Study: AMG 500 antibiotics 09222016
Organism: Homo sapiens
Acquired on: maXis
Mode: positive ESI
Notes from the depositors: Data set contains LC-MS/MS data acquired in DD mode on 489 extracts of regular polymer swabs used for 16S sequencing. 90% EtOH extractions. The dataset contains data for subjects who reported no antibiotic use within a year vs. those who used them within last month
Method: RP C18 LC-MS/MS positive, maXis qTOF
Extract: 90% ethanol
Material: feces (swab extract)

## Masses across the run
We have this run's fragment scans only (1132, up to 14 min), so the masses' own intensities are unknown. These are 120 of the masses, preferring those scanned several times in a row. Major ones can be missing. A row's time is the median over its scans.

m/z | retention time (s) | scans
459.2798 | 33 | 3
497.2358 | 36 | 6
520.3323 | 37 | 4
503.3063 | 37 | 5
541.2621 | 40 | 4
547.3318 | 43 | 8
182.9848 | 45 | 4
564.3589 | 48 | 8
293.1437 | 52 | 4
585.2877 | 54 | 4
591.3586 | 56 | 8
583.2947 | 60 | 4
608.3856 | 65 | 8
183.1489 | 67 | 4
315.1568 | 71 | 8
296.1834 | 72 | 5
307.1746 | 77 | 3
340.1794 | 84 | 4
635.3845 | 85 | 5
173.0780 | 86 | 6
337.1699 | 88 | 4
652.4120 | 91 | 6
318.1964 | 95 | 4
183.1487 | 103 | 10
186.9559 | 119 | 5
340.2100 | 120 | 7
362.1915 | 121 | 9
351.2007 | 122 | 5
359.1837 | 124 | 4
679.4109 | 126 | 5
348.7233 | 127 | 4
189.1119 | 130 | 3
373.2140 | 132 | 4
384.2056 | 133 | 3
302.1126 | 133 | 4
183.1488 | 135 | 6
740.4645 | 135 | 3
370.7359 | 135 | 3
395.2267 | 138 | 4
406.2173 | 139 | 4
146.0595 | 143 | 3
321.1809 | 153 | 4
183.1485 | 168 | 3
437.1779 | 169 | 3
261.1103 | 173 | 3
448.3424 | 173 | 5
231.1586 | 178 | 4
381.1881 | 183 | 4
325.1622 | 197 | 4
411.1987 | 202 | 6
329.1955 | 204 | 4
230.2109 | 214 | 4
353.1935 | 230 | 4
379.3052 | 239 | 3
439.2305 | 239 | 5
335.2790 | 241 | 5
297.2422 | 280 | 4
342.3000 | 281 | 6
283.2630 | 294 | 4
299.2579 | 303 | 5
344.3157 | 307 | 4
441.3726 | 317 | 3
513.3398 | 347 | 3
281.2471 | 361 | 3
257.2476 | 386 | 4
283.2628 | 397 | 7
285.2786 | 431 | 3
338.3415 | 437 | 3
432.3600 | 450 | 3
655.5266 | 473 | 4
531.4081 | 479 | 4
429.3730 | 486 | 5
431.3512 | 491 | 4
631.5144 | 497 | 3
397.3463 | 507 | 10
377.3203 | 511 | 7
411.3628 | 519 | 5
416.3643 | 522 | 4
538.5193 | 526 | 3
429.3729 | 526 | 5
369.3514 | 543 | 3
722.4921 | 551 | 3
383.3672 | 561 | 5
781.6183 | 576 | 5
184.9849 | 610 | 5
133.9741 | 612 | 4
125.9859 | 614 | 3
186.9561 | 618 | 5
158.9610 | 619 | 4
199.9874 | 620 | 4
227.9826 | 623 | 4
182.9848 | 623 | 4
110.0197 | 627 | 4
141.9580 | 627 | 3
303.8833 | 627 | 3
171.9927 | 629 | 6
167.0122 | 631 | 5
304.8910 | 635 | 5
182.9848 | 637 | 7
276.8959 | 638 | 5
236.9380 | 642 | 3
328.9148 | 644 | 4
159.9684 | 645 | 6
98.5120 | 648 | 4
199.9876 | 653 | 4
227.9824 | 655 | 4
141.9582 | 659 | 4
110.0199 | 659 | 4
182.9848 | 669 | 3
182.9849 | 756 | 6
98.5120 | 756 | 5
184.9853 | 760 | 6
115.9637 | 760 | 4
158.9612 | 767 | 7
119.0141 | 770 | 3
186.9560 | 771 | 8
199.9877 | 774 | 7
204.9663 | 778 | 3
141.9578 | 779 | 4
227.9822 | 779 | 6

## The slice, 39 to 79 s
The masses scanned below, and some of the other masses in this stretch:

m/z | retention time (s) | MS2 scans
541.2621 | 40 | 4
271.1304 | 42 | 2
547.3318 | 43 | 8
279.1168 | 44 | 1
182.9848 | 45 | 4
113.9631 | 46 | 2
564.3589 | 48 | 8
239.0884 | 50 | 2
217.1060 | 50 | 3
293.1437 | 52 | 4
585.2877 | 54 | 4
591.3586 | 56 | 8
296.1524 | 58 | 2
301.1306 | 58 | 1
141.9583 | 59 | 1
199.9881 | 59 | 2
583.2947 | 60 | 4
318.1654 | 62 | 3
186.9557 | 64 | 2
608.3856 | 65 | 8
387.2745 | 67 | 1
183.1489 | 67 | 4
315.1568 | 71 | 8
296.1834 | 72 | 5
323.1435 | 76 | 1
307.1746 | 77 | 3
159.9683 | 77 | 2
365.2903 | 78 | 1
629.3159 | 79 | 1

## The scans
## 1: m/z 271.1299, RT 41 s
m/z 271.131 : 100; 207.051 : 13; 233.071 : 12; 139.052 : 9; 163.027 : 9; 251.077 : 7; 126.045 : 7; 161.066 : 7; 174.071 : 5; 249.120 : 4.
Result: Formula: undetermined. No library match.

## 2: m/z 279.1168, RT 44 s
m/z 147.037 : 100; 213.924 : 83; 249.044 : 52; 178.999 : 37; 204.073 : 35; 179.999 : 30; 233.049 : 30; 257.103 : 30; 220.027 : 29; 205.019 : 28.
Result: Formula: undetermined. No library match.

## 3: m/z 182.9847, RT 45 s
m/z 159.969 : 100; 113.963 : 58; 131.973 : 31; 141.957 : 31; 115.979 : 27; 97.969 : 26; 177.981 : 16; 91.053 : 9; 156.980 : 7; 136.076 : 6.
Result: Reads as inorganic or metal-containing ion. Estimated probability 0.80.

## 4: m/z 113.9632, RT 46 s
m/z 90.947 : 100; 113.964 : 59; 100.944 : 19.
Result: Likely iron adduct ion: FeC2H4NO+. A better scan would help confirm this. Estimated probability 0.95.

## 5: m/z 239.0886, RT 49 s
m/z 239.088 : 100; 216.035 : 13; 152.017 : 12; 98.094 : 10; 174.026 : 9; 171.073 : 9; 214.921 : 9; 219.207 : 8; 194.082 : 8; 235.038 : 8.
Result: Tentative composition C10H16NaO5+. Another ion of the same compound would help confirm this.

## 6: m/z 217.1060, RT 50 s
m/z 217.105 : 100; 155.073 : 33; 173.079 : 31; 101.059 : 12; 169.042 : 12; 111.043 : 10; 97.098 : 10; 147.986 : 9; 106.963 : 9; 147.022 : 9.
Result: Tentative composition C9H14N4NaO+.

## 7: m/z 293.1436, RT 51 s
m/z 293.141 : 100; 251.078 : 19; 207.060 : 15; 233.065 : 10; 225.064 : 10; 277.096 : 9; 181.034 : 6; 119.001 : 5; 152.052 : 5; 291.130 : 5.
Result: Formula: undetermined. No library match.

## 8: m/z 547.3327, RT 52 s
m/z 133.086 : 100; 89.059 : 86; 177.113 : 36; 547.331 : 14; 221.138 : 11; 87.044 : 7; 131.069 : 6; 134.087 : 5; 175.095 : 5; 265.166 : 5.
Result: Likely dodecaethylene glycol, OCCOCCOCCOCCOCCOCCOCCOCCOCCOCCOCCOCCO (C24H50O13, [M+H]+). Estimated probability 0.70. Class: Organooxygen compounds.
Possible structures for C24H50O13 [M+H]+ (probability):
  dodecaethylene glycol, OCCOCCOCCOCCOCCOCCOCCOCCOCCOCCOCCOCCO (0.70)
  something else (0.30)

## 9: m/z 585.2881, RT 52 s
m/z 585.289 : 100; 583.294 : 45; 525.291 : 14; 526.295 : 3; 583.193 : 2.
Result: The ion is C24H50KO13+. Another ion of the same compound would help confirm this.

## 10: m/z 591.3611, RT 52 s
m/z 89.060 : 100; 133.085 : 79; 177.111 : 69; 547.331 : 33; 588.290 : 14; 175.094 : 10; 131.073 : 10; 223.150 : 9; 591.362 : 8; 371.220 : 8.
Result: Likely HO-PEG13-OH, OCCOCCOCCOCCOCCOCCOCCOCCOCCOCCOCCOCCOCCO (C26H54O14, [M+H]+). A better scan would help confirm this. Estimated probability 0.76.
Possible structures for C26H54O14 [M+H]+ (probability):
  HO-PEG13-OH, OCCOCCOCCOCCOCCOCCOCCOCCOCCOCCOCCOCCOCCO (0.76)
  something else (0.24)

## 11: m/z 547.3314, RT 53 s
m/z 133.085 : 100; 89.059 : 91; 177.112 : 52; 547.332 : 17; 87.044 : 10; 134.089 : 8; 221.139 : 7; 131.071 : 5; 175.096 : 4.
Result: Likely dodecaethylene glycol, OCCOCCOCCOCCOCCOCCOCCOCCOCCOCCOCCOCCO (C24H50O13, [M+H]+). Estimated probability 0.71. Class: Organooxygen compounds.
Possible structures for C24H50O13 [M+H]+ (probability):
  dodecaethylene glycol, OCCOCCOCCOCCOCCOCCOCCOCCOCCOCCOCCOCCO (0.71)
  something else (0.29)

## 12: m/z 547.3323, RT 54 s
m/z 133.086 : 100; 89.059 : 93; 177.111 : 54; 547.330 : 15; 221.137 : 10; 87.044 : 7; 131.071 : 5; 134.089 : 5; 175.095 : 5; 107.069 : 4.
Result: Likely dodecaethylene glycol, OCCOCCOCCOCCOCCOCCOCCOCCOCCOCCOCCOCCO (C24H50O13, [M+H]+). Estimated probability 0.71. Class: Organooxygen compounds.
Possible structures for C24H50O13 [M+H]+ (probability):
  dodecaethylene glycol, OCCOCCOCCOCCOCCOCCOCCOCCOCCOCCOCCOCCO (0.71)
  something else (0.29)

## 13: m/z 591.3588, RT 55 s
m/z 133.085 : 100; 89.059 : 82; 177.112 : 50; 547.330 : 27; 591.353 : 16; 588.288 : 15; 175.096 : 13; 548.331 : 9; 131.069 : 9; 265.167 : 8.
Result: Likely HO-PEG13-OH, OCCOCCOCCOCCOCCOCCOCCOCCOCCOCCOCCOCCOCCO (C26H54O14, [M+H]+). Estimated probability 0.78. Class: Organooxygen compounds. A better scan would help confirm this.
Possible structures for C26H54O14 [M+H]+ (probability):
  HO-PEG13-OH, OCCOCCOCCOCCOCCOCCOCCOCCOCCOCCOCCOCCOCCO (0.78)
  something else (0.22)

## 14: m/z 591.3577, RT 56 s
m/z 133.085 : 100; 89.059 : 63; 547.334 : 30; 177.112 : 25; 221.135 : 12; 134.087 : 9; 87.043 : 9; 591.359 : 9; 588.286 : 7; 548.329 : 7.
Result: Likely HO-PEG13-OH, OCCOCCOCCOCCOCCOCCOCCOCCOCCOCCOCCOCCOCCO (C26H54O14, [M+H]+). Estimated probability 0.78. Class: Organooxygen compounds. A better scan would help confirm this.
Possible structures for C26H54O14 [M+H]+ (probability):
  HO-PEG13-OH, OCCOCCOCCOCCOCCOCCOCCOCCOCCOCCOCCOCCOCCO (0.78)
  something else (0.22)

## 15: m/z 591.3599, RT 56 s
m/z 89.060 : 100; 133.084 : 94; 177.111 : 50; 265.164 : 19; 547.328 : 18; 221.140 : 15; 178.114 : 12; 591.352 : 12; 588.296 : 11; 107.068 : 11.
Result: Likely HO-PEG13-OH, OCCOCCOCCOCCOCCOCCOCCOCCOCCOCCOCCOCCOCCO (C26H54O14, [M+H]+). Estimated probability 0.78. Class: Organooxygen compounds. A better scan would help confirm this.
Possible structures for C26H54O14 [M+H]+ (probability):
  HO-PEG13-OH, OCCOCCOCCOCCOCCOCCOCCOCCOCCOCCOCCOCCOCCO (0.78)
  something else (0.22)

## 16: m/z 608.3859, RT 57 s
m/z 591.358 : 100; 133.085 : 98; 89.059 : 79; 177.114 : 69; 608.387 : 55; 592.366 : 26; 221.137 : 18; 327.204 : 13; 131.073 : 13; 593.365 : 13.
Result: Losses from the precursor: NH3 to 591.358. Low-mass fragments fit 89.059 C4H9O2+. Commonly read as 89.059 (polyethylene glycol unit), though other structures fit. Formula: undetermined. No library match.

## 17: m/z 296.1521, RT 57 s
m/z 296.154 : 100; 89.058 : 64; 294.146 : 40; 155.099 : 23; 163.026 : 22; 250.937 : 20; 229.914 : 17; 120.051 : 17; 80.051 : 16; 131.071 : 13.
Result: Formula: undetermined. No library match.

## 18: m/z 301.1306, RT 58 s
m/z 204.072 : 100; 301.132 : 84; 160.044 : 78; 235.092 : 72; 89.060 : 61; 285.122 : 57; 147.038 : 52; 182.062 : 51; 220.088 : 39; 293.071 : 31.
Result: Low-mass fragments fit 89.060 C4H9O2+. Commonly read as 89.060 (polyethylene glycol unit), though other structures fit. Formula: undetermined. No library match.

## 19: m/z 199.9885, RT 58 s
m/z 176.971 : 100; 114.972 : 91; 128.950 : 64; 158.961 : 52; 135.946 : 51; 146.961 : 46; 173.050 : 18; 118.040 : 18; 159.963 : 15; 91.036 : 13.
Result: Reads as inorganic or metal-containing ion. Estimated probability 0.80.

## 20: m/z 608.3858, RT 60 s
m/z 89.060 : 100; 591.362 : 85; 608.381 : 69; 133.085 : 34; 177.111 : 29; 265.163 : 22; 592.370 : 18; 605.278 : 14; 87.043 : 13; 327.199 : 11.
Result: [M+NH4]+ of C26H54O14: HO-PEG13-OH, OCCOCCOCCOCCOCCOCCOCCOCCOCCOCCOCCOCCOCCO. A better scan would help confirm this. Estimated probability 0.93.
Possible structures for C26H54O14 [M+NH4]+ (probability):
  HO-PEG13-OH, OCCOCCOCCOCCOCCOCCOCCOCCOCCOCCOCCOCCOCCO (0.93)
  something else (0.07)

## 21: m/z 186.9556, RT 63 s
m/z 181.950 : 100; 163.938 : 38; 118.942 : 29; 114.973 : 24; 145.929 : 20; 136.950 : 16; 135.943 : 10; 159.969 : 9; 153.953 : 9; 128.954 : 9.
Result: Reads as inorganic or metal-containing ion. Estimated probability 0.80.

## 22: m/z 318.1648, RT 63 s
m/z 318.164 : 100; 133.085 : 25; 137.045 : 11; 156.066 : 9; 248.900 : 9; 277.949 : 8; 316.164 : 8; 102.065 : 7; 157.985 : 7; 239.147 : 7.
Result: Low-mass fragments fit 156.066 C7H10NO3+, 137.045 C5H5N4O+. Formula: undetermined. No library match.

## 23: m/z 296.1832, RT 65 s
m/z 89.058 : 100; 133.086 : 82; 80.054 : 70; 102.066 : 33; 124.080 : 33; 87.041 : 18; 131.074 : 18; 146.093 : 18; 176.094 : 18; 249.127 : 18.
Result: Low-mass fragments fit 133.086 C6H13O3+. Commonly read as 133.086 (polyethylene glycol unit), though other structures fit. Formula: undetermined. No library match.

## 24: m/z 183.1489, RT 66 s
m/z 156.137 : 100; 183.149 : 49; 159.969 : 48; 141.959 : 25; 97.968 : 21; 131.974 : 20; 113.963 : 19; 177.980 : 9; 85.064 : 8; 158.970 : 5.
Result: Losses from the precursor: HCN to 156.137. Ion C10H19N2O+, likely [M+H]+ of C10H18N2O; structure open.

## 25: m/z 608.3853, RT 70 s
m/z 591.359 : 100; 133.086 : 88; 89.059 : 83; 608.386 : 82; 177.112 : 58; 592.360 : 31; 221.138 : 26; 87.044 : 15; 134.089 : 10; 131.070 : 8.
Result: Losses from the precursor: NH3 to 591.359. Likely HO-PEG13-OH, OCCOCCOCCOCCOCCOCCOCCOCCOCCOCCOCCOCCOCCO (C26H54O14, [M+NH4]+). Estimated probability 0.86. Class: Organooxygen compounds.
Possible structures for C26H54O14 [M+NH4]+ (probability):
  HO-PEG13-OH, OCCOCCOCCOCCOCCOCCOCCOCCOCCOCCOCCOCCOCCO (0.86)
  something else (0.14)

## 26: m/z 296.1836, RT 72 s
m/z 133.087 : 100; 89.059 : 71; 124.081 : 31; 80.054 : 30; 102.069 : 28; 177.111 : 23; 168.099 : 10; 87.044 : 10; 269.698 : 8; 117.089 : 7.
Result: Low-mass fragments fit 89.059 C4H9O2+, 87.044 C4H7O2+. Commonly read as 89.059 (polyethylene glycol unit), though other structures fit. Formula: undetermined. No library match.

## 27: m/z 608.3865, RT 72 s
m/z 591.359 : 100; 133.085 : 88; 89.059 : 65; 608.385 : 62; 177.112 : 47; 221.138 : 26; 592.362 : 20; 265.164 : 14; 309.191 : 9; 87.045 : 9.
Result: Losses from the precursor: NH3 to 591.359. Likely HO-PEG13-OH, OCCOCCOCCOCCOCCOCCOCCOCCOCCOCCOCCOCCOCCO (C26H54O14, [M+NH4]+). Estimated probability 0.86. Class: Organooxygen compounds.
Possible structures for C26H54O14 [M+NH4]+ (probability):
  HO-PEG13-OH, OCCOCCOCCOCCOCCOCCOCCOCCOCCOCCOCCOCCOCCO (0.86)
  something else (0.14)

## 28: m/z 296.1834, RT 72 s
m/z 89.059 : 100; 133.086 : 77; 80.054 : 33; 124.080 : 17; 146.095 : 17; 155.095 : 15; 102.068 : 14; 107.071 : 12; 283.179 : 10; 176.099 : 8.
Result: Low-mass fragments fit 133.086 C6H13O3+, 89.059 C4H9O2+. Commonly read as 133.086 (polyethylene glycol unit), 89.059 (polyethylene glycol unit), though other structures fit. Formula: undetermined. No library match.

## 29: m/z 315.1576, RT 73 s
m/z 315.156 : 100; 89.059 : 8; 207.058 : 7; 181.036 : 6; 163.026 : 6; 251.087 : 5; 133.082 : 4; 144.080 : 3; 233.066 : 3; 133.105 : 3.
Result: Low-mass fragments fit 144.080 C10H10N+, 89.059 C4H9O2+. Commonly read as 89.059 (polyethylene glycol unit), though other structures fit. Formula: undetermined. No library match.

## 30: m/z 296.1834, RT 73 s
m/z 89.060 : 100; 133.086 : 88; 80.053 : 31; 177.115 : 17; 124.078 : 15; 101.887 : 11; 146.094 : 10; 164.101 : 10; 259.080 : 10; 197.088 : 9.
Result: Low-mass fragments fit 133.086 C6H13O3+, 89.060 C4H9O2+. Commonly read as 133.086 (polyethylene glycol unit), 89.060 (polyethylene glycol unit), though other structures fit. Formula: undetermined. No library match.

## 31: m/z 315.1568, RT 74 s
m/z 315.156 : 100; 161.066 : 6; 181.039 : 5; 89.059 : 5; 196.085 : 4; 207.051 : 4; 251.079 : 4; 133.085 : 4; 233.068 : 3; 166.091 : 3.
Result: Low-mass fragments fit 89.059 C4H9O2+. Commonly read as 89.059 (polyethylene glycol unit), though other structures fit. Formula: undetermined. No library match.

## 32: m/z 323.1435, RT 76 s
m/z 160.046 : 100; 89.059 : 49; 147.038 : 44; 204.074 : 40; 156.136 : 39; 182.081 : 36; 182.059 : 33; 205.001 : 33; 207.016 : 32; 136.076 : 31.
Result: Low-mass fragments fit 89.059 C4H9O2+. Commonly read as 89.059 (polyethylene glycol unit), though other structures fit. Formula: undetermined. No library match.

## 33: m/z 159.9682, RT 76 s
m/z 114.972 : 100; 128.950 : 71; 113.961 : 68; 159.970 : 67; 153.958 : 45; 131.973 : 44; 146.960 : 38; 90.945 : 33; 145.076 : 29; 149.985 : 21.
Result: Reads as inorganic or metal-containing ion. Estimated probability 0.65.

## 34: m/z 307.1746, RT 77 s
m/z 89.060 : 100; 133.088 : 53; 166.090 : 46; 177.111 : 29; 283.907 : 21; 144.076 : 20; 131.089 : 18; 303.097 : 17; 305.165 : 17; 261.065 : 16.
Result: Low-mass fragments fit 144.076 C5H10N3O2+, 89.060 C4H9O2+. Commonly read as 89.060 (polyethylene glycol unit), though other structures fit. Formula: undetermined. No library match.

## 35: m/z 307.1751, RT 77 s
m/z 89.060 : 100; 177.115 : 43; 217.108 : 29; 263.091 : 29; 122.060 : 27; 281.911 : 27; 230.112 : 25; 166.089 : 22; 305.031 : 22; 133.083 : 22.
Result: Low-mass fragments fit 122.060 C7H8NO+, 89.060 C4H9O2+. Commonly read as 89.060 (polyethylene glycol unit), though other structures fit. Formula: undetermined. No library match.

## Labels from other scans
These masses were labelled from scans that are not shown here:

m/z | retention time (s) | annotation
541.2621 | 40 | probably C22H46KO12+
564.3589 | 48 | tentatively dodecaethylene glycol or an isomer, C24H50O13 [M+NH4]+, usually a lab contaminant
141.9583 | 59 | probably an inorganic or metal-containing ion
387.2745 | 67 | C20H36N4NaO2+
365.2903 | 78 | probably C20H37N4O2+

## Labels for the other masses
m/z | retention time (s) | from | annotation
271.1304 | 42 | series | likely a PEG-type polymer or detergent, in a series 44.026 Da apart in neutral mass
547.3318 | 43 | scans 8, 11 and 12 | likely dodecaethylene glycol, C24H50O13 [M+H]+, usually a lab contaminant
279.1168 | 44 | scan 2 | no label
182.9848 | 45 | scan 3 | probably an inorganic or metal-containing ion
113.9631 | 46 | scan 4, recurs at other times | probably an iron adduct ion (perhaps background, or a peak's tail)
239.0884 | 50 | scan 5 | tentatively C10H16NaO5+
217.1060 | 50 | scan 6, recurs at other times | tentatively C9H14N4NaO+ (perhaps background, or a peak's tail)
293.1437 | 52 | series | likely a PEG-type polymer or detergent, in a series 44.026 Da apart in neutral mass
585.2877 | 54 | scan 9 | probably C24H50KO13+
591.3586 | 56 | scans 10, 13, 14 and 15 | likely HO-PEG13-OH, C26H54O14 [M+H]+, usually a lab contaminant
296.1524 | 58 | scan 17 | no label
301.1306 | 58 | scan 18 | no label
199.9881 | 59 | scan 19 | probably an inorganic or metal-containing ion
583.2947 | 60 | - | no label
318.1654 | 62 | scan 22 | no label
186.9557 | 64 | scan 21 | probably an inorganic or metal-containing ion
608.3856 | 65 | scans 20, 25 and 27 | likely HO-PEG13-OH, C26H54O14 [M+NH4]+, usually a lab contaminant
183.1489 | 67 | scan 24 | probably C10H18N2O [M+H]+
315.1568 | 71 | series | likely a PEG-type polymer or detergent, in a series 44.026 Da apart in neutral mass
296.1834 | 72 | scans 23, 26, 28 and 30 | no label
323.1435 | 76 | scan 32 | no label
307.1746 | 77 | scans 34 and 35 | no label
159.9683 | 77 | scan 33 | probably an inorganic or metal-containing ion
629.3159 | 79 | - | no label